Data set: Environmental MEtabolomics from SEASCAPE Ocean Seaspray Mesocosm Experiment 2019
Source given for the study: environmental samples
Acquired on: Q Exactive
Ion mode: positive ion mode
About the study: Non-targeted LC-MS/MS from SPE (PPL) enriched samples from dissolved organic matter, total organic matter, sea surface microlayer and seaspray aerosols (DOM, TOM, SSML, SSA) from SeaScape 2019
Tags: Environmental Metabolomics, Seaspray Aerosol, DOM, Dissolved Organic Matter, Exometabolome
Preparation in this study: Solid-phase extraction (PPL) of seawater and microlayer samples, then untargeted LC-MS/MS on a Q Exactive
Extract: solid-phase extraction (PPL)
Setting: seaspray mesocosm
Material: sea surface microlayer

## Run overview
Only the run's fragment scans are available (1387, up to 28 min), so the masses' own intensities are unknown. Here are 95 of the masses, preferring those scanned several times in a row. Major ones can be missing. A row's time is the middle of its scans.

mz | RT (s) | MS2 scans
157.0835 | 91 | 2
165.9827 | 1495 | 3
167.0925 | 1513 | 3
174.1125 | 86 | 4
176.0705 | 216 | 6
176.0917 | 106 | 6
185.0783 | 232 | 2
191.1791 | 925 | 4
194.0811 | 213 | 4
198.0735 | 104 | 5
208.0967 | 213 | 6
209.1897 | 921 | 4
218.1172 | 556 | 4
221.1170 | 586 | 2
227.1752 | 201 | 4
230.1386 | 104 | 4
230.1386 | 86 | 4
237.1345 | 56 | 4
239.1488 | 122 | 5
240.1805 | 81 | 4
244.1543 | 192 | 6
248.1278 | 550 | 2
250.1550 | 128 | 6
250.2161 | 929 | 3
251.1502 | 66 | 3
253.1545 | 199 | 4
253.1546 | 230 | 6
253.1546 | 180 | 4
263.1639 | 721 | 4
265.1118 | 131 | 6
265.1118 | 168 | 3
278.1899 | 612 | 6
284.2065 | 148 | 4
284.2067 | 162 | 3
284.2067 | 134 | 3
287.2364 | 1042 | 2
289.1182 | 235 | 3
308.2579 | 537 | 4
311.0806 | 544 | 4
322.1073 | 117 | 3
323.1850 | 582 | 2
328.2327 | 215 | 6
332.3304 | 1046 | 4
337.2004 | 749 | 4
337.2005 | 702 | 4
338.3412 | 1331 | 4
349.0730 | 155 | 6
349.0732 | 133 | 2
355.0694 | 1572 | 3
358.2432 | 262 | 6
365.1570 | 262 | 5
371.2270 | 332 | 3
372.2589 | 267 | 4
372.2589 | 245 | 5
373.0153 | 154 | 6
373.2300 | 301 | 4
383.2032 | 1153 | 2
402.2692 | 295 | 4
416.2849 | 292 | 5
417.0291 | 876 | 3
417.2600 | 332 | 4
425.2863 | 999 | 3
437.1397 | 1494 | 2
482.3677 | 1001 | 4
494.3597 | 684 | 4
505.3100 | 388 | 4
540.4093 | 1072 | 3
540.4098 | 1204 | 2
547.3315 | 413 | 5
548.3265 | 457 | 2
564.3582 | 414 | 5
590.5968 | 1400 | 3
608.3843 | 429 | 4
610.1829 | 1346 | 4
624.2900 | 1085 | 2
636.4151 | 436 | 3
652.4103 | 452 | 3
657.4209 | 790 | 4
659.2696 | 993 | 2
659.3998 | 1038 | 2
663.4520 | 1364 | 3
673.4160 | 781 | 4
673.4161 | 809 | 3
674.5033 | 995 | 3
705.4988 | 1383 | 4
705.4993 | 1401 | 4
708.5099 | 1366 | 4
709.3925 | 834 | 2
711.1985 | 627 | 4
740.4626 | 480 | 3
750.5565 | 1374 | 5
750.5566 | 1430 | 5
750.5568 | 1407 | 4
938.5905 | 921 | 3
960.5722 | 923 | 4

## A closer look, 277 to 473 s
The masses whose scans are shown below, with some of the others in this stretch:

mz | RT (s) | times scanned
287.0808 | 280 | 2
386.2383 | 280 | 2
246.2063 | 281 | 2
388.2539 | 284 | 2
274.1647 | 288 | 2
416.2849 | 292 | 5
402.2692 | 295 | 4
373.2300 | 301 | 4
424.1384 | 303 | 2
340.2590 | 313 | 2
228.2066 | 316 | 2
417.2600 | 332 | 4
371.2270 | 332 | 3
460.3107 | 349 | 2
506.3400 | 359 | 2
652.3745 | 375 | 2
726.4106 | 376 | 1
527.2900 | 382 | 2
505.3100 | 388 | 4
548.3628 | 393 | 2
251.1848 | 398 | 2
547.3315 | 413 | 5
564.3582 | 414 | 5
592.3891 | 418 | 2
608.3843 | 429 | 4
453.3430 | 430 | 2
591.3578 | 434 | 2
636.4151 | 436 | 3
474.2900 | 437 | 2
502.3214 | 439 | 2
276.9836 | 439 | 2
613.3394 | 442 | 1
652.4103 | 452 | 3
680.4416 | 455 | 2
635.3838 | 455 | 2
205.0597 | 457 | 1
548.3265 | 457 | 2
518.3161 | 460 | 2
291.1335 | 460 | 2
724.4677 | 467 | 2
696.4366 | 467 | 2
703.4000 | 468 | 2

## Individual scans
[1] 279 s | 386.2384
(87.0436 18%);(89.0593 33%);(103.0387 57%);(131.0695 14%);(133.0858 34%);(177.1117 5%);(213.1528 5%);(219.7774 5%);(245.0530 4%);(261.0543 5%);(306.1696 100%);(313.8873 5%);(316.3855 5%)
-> C16H36NO9+; most likely C16H32O9 as [M+NH4]+. No structure assigned. This scan alone may not settle the call. (p = 0.76).
Peaks: 177.1117: C8H17O4+ | 133.0858: C6H13O3+ | 131.0695: C6H11O3+ | 103.0387: C4H7O3+ | 89.0593: C4H9O2+ | 87.0436: C4H7O2+
Possible structures for C16H32O9 [M+NH4]+ (probability): COCCOCCOCCOCCOCCOCCOCC(=O)OC 36% | COCCOCCOCCOCCOCCOCCOCCC(=O)O 6% | something else 58%

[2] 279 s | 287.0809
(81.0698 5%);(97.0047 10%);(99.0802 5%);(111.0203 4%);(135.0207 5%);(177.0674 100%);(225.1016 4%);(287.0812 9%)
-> Likely CCC1(COP(C)(=O)OC)COP(C)(=O)OC1 (C9H20O6P2, [M+H]+). (p = 0.77). Likely class: Organooxygen compounds.
Peaks: 287.0812: precursor | 177.0674: C7H14O3P+ from *CC1(CC)COP(C)(=O)OC1 | 135.0207: C4H8O3P+ | 111.0203: C2H8O3P+ | 99.0802: C6H11O+ | 97.0047: CH6O3P+ | 81.0698: C6H9+
Possible structures for C9H20O6P2 [M+H]+ (probability): CCC1(COP(C)(=O)OC)COP(C)(=O)OC1 77% | something else 23%

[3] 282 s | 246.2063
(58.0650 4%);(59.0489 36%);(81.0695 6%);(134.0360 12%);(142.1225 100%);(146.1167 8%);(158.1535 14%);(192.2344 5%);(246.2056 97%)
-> C13H28NO3+; most likely C13H27NO3 as [M+H]+. No structure assigned. (p = 0.83).
Peaks: 246.2056: precursor | 158.1535: C9H20NO+ | 146.1167: C7H16NO2+ | 142.1225: C8H16NO+ | 81.0695: C6H9+ | 59.0489: C3H7O+ | 58.0650: C3H8N+
Possible structures for C13H27NO3 [M+H]+ (probability): CC(C)(O)CON1C(C)(C)CC(O)CC1(C)C 50% | something else 50%

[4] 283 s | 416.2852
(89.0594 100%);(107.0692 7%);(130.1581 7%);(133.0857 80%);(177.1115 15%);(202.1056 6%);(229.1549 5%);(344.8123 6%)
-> C18H42NO9+; most likely C18H38O9 as [M+NH4]+. No structure assigned. (p = 0.78). Likely class: Organooxygen compounds.
Peaks: 177.1115: C8H17O4+ | 133.0857: C6H13O3+ | 107.0692: C4H11O3+ | 89.0594: C4H9O2+
Possible structures for C18H38O9 [M+NH4]+ (probability): 3,6,9,12,15,18,21,24-octaoxahexacosan-1-ol, CCOCCOCCOCCOCCOCCOCCOCCOCCO 41% | something else 59%

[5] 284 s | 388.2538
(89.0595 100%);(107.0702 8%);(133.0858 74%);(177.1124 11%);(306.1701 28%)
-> Likely Octaethylene glycol, OCCOCCOCCOCCOCCOCCOCCOCCO (C16H34O9, [M+NH4]+). (p = 0.89).
Peaks: 177.1124: C8H17O4+ from *CCOCCOCCOCCO | 133.0858: C6H13O3+ from *CCOCCOCCO | 107.0702: C4H11O3+ from *OCCOCCO | 89.0595: C4H9O2+ from *CCOCCO
Possible structures for C16H34O9 [M+NH4]+ (probability): Octaethylene glycol, OCCOCCOCCOCCOCCOCCOCCOCCO 89% | something else 11%

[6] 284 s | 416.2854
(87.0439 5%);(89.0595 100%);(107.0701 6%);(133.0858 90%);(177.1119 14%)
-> C18H42NO9+; most likely C18H38O9 as [M+NH4]+. No structure assigned. (p = 0.81). Likely class: Organooxygen compounds.
Peaks: 177.1119: C8H17O4+ | 133.0858: C6H13O3+ | 107.0701: C4H11O3+ | 89.0595: C4H9O2+ | 87.0439: C4H7O2+
Possible structures for C18H38O9 [M+NH4]+ (probability): 3,6,9,12,15,18,21,24-octaoxahexacosan-1-ol, CCOCCOCCOCCOCCOCCOCCOCCOCCO 41% | something else 59%

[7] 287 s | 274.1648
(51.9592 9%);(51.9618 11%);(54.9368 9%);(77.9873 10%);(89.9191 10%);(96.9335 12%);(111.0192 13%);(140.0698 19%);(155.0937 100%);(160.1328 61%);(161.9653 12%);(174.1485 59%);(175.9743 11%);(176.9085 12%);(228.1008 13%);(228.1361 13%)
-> Formula candidates: C13H24NO5+, score 0.38. By mass alone: 174.1485 C9H20NO2+, 160.1328 C8H18NO2+, 140.0698 C7H10NO2+.

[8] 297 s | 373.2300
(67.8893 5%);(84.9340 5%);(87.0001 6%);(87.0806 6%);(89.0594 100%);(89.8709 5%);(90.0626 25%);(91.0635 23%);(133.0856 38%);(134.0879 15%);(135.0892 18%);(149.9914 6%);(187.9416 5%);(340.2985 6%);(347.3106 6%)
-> By mass alone: 133.0856 C6H13O3+, 89.0594 C4H9O2+, 87.0806 C5H11O+. Often a marker: 133.0856 (polyethylene glycol unit), 89.0594 (polyethylene glycol unit); isomers are possible.

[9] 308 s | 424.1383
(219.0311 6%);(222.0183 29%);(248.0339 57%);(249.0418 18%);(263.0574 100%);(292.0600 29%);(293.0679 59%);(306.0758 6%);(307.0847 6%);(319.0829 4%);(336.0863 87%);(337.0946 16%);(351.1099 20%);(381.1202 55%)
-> Level 4: C23H22NO7+.
Peaks: 381.1202: C21H19NO6+• | 351.1099: C20H17NO5+• | 337.0946: C19H15NO5+• | 336.0863: C19H14NO5+ | 306.0758: C18H12NO4+ | 293.0679: C17H11NO4+• | 292.0600: C17H10NO4+ | 263.0574: C16H9NO3+•

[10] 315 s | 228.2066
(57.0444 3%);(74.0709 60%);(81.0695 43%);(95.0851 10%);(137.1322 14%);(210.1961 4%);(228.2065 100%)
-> C12H26N3O+; most likely C12H25N3O as [M+H]+. No structure assigned. (p = 0.89).
Peaks: 228.2065: precursor | 210.1961: C12H24N3+ | 137.1322: C10H17+ | 95.0851: C7H11+ | 81.0695: C6H9+ | 57.0444: C2H5N2+

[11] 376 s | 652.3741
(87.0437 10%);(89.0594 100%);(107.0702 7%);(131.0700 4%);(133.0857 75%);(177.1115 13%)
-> C27H58NO16+; most likely C27H54O16 as [M+NH4]+. No structure assigned. (p = 0.93).
Peaks: 177.1115: C8H17O4+ | 133.0857: C6H13O3+ | 131.0700: C6H11O3+ | 107.0702: C4H11O3+ | 89.0594: C4H9O2+ | 87.0437: C4H7O2+
Possible structures for C27H54O16 [M+NH4]+ (probability): OCCOCCOCCOCCOCCOCCOCCOCCOCCOCCOCCOC1OCC(O)C(O)C1O (in silico) 13% | OCCOCCOCCOCCOCCOCCOCCOCCOCCOCCOCCOC1OC(CO)C(O)C1O (in silico) 3% | COC(=O)C(O)C(O)COCCOCCOCCOCCOCCOCCOCCOCCOCCOCCOCCO (in silico) 3% | something else 81%

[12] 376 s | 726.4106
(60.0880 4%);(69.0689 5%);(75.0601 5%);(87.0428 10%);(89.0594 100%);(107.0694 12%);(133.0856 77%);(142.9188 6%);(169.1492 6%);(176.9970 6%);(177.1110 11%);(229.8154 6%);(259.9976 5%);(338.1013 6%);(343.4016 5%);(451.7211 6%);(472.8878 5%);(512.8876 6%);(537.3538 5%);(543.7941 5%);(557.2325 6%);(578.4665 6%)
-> By mass alone: 133.0856 C6H13O3+, 89.0594 C4H9O2+. Often a marker: 133.0856 (polyethylene glycol unit), 89.0594 (polyethylene glycol unit); isomers are possible.

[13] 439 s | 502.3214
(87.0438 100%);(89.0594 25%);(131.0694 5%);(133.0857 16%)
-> C22H48NO11+; most likely C22H44O11 as [M+NH4]+. No structure assigned. (p = 0.98).
Peaks: 133.0857: C6H13O3+ | 131.0694: C6H11O3+ | 89.0594: C4H9O2+ | 87.0438: C4H7O2+
Possible structures (probability): CCOCCOCCOCCOCCOCCOCCOCCOCCOCCOC(C)=O as [M+NH4]+ 42% | NCCOCCOCCOCCOCCOCCOCCOCCOCCOCCOCCO as [M+H]+ 20% | CC(C)(C)OC(=O)COCCOCCOCCOCCOCCOCCOCCOCCO as [M+NH4]+ 4% | C=COCCOCCOCCOCCOCCOCCOCCOCCOCCOCCO as [M+NH4]+ 4% | something else 30%

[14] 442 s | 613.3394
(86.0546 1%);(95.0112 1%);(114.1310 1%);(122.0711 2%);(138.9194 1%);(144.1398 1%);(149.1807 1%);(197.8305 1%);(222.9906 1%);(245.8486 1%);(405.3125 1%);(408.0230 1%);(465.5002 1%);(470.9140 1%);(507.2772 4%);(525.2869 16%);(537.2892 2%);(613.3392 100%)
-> HO-PEG13-OH, OCCOCCOCCOCCOCCOCCOCCOCCOCCOCCOCCOCCOCCO; C26H54O14, [M+Na]+. No standard was run. (p = 0.91). Likely class: Organooxygen compounds. This ion alone may not settle the call.
Peaks: 613.3392: precursor | 525.2869: C22H46NaO12+

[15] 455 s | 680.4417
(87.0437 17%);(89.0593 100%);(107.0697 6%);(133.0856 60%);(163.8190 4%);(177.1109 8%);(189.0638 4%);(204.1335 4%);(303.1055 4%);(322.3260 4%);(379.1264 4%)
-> [M+NH4]+ of C30H62O15; a weak lead is OCCOCCOCCOCCOCCOCCOCCCCOCCOCCOCCOCCOCCOCCOCCO or something close to it. (p = 0.52).
Peaks: 177.1109: C8H17O4+ | 133.0856: C6H13O3+ | 107.0697: C4H11O3+ | 89.0593: C4H9O2+ | 87.0437: C4H7O2+

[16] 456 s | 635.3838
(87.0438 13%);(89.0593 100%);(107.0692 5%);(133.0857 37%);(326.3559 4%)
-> Tentatively HO-PEG14-OH, OCCOCCOCCOCCOCCOCCOCCOCCOCCOCCOCCOCCOCCOCCO (C28H58O15, [M+H]+). (p = 0.59).
Peaks: 133.0857: C6H13O3+ | 107.0692: C4H11O3+ | 89.0593: C4H9O2+ | 87.0438: C4H7O2+
Possible structures for C28H58O15 [M+H]+ (probability): HO-PEG14-OH, OCCOCCOCCOCCOCCOCCOCCOCCOCCOCCOCCOCCOCCOCCO 59% | something else 41%

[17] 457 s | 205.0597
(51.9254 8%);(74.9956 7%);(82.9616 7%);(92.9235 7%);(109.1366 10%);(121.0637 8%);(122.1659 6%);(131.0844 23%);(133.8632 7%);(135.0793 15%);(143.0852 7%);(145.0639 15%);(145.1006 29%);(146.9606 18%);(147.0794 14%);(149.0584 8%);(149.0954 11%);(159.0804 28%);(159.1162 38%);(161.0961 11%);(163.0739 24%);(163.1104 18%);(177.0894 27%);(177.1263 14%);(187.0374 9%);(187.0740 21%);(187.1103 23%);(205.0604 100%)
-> Composition C6H15NaO4P+; not identified further. This ion alone may not settle the call.

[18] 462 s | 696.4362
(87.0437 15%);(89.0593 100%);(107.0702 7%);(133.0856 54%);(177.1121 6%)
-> Likely HO-PEG15-OH, OCCOCCOCCOCCOCCOCCOCCOCCOCCOCCOCCOCCOCCOCCOCCO (C30H62O16, [M+NH4]+). (p = 0.89).
Peaks: 177.1121: C8H17O4+ from *CCOCCOCCOCCO | 133.0856: C6H13O3+ from *CCOCCOCCO | 107.0702: C4H11O3+ from *OCCOCCO | 89.0593: C4H9O2+ from *CCOCCO | 87.0437: C4H7O2+
Possible structures for C30H62O16 [M+NH4]+ (probability): HO-PEG15-OH, OCCOCCOCCOCCOCCOCCOCCOCCOCCOCCOCCOCCOCCOCCOCCO 89% | something else 11%

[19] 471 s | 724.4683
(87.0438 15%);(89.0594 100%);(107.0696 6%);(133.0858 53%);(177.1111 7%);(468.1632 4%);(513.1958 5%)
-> Ion formula probably C32H70NO16+. (p = 0.59).
Peaks: 177.1111: C8H17O4+ | 133.0858: C6H13O3+ | 107.0696: C4H11O3+ | 89.0594: C4H9O2+ | 87.0438: C4H7O2+
Possible structures for C32H66O16 [M+NH4]+ (probability): OCCOCCOCCOCCOCCOCCOCCOCCCCOCCOCCOCCOCCOCCOCCOCCO (in silico) 11% | CCOCCOCCOCCOCCOCCOCCOCCOCCOCCOCCOCCOCCOCCOCCOCCO 4% | something else 85%

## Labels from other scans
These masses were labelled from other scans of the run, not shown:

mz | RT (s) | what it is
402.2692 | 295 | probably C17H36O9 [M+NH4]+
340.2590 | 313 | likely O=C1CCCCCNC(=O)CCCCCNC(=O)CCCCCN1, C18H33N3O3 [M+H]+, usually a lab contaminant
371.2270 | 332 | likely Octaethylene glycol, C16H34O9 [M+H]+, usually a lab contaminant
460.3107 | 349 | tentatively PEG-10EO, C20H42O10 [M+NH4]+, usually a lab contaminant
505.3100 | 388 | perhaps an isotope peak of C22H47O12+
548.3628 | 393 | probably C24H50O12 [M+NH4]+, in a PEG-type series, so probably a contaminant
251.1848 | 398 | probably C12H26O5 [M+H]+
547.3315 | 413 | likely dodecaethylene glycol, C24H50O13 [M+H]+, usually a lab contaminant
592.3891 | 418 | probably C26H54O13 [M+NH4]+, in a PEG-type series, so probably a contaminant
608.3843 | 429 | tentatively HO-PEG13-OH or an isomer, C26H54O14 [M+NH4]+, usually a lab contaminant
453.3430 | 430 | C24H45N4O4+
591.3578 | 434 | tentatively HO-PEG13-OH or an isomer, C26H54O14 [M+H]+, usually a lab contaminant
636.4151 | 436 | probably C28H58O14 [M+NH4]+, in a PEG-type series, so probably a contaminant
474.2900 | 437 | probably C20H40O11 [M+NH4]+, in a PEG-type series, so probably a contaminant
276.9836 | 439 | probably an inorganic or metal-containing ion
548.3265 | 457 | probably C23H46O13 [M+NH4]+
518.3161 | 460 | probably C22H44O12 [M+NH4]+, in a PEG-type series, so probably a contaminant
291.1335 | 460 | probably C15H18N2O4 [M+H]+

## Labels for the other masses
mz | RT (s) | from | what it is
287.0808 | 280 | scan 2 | likely CCC1(COP(C)(=O)OC)COP(C)(=O)OC1, C9H20O6P2 [M+H]+, usually a lab contaminant
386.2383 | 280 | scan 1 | probably C16H32O9 [M+NH4]+
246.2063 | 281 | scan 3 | probably C13H27NO3 [M+H]+
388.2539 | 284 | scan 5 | likely Octaethylene glycol, C16H34O9 [M+NH4]+, usually a lab contaminant
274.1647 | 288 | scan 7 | unknown
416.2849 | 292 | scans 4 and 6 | probably C18H38O9 [M+NH4]+, in a PEG-type series, so probably a contaminant
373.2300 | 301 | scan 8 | unknown
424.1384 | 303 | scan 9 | C23H22NO7+
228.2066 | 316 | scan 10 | probably C12H25N3O [M+H]+
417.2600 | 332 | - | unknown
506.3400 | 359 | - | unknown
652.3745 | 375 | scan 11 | probably C27H54O16 [M+NH4]+
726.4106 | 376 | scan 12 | unknown
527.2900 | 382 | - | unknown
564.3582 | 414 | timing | probably [M+NH4]+ of the molecule that gives 547.3315 (likely dodecaethylene glycol), usually a lab contaminant
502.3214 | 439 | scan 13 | probably C22H44O11 [M+NH4]+
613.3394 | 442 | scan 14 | likely HO-PEG13-OH, C26H54O14 [M+Na]+, usually a lab contaminant
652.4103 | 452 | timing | probably [M+NH4]+ of the molecule that gives 635.3838 (tentatively HO-PEG14-OH), usually a lab contaminant
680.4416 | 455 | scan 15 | tentatively OCCOCCOCCOCCOCCOCCOCCCCOCCOCCOCCOCCOCCOCCOCCO or an isomer, C30H62O15 [M+NH4]+, usually a lab contaminant
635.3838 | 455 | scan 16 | tentatively HO-PEG14-OH, C28H58O15 [M+H]+, usually a lab contaminant
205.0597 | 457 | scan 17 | probably C6H15NaO4P+
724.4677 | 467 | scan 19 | tentatively C32H70NO16+, in a PEG-type series, so probably a contaminant
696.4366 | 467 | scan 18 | likely HO-PEG15-OH, C30H62O16 [M+NH4]+, usually a lab contaminant
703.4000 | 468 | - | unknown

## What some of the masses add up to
- At 413 s, 2 masses probably come from one molecule, likely dodecaethylene glycol (C24H50O13), usually a lab contaminant: 547.3315 [M+H]+ and 564.3582 [M+NH4]+.
- At 455 s, 2 masses probably come from one molecule, tentatively HO-PEG14-OH (C28H58O15), usually a lab contaminant: 635.3838 [M+H]+ and 652.4103 [M+NH4]+.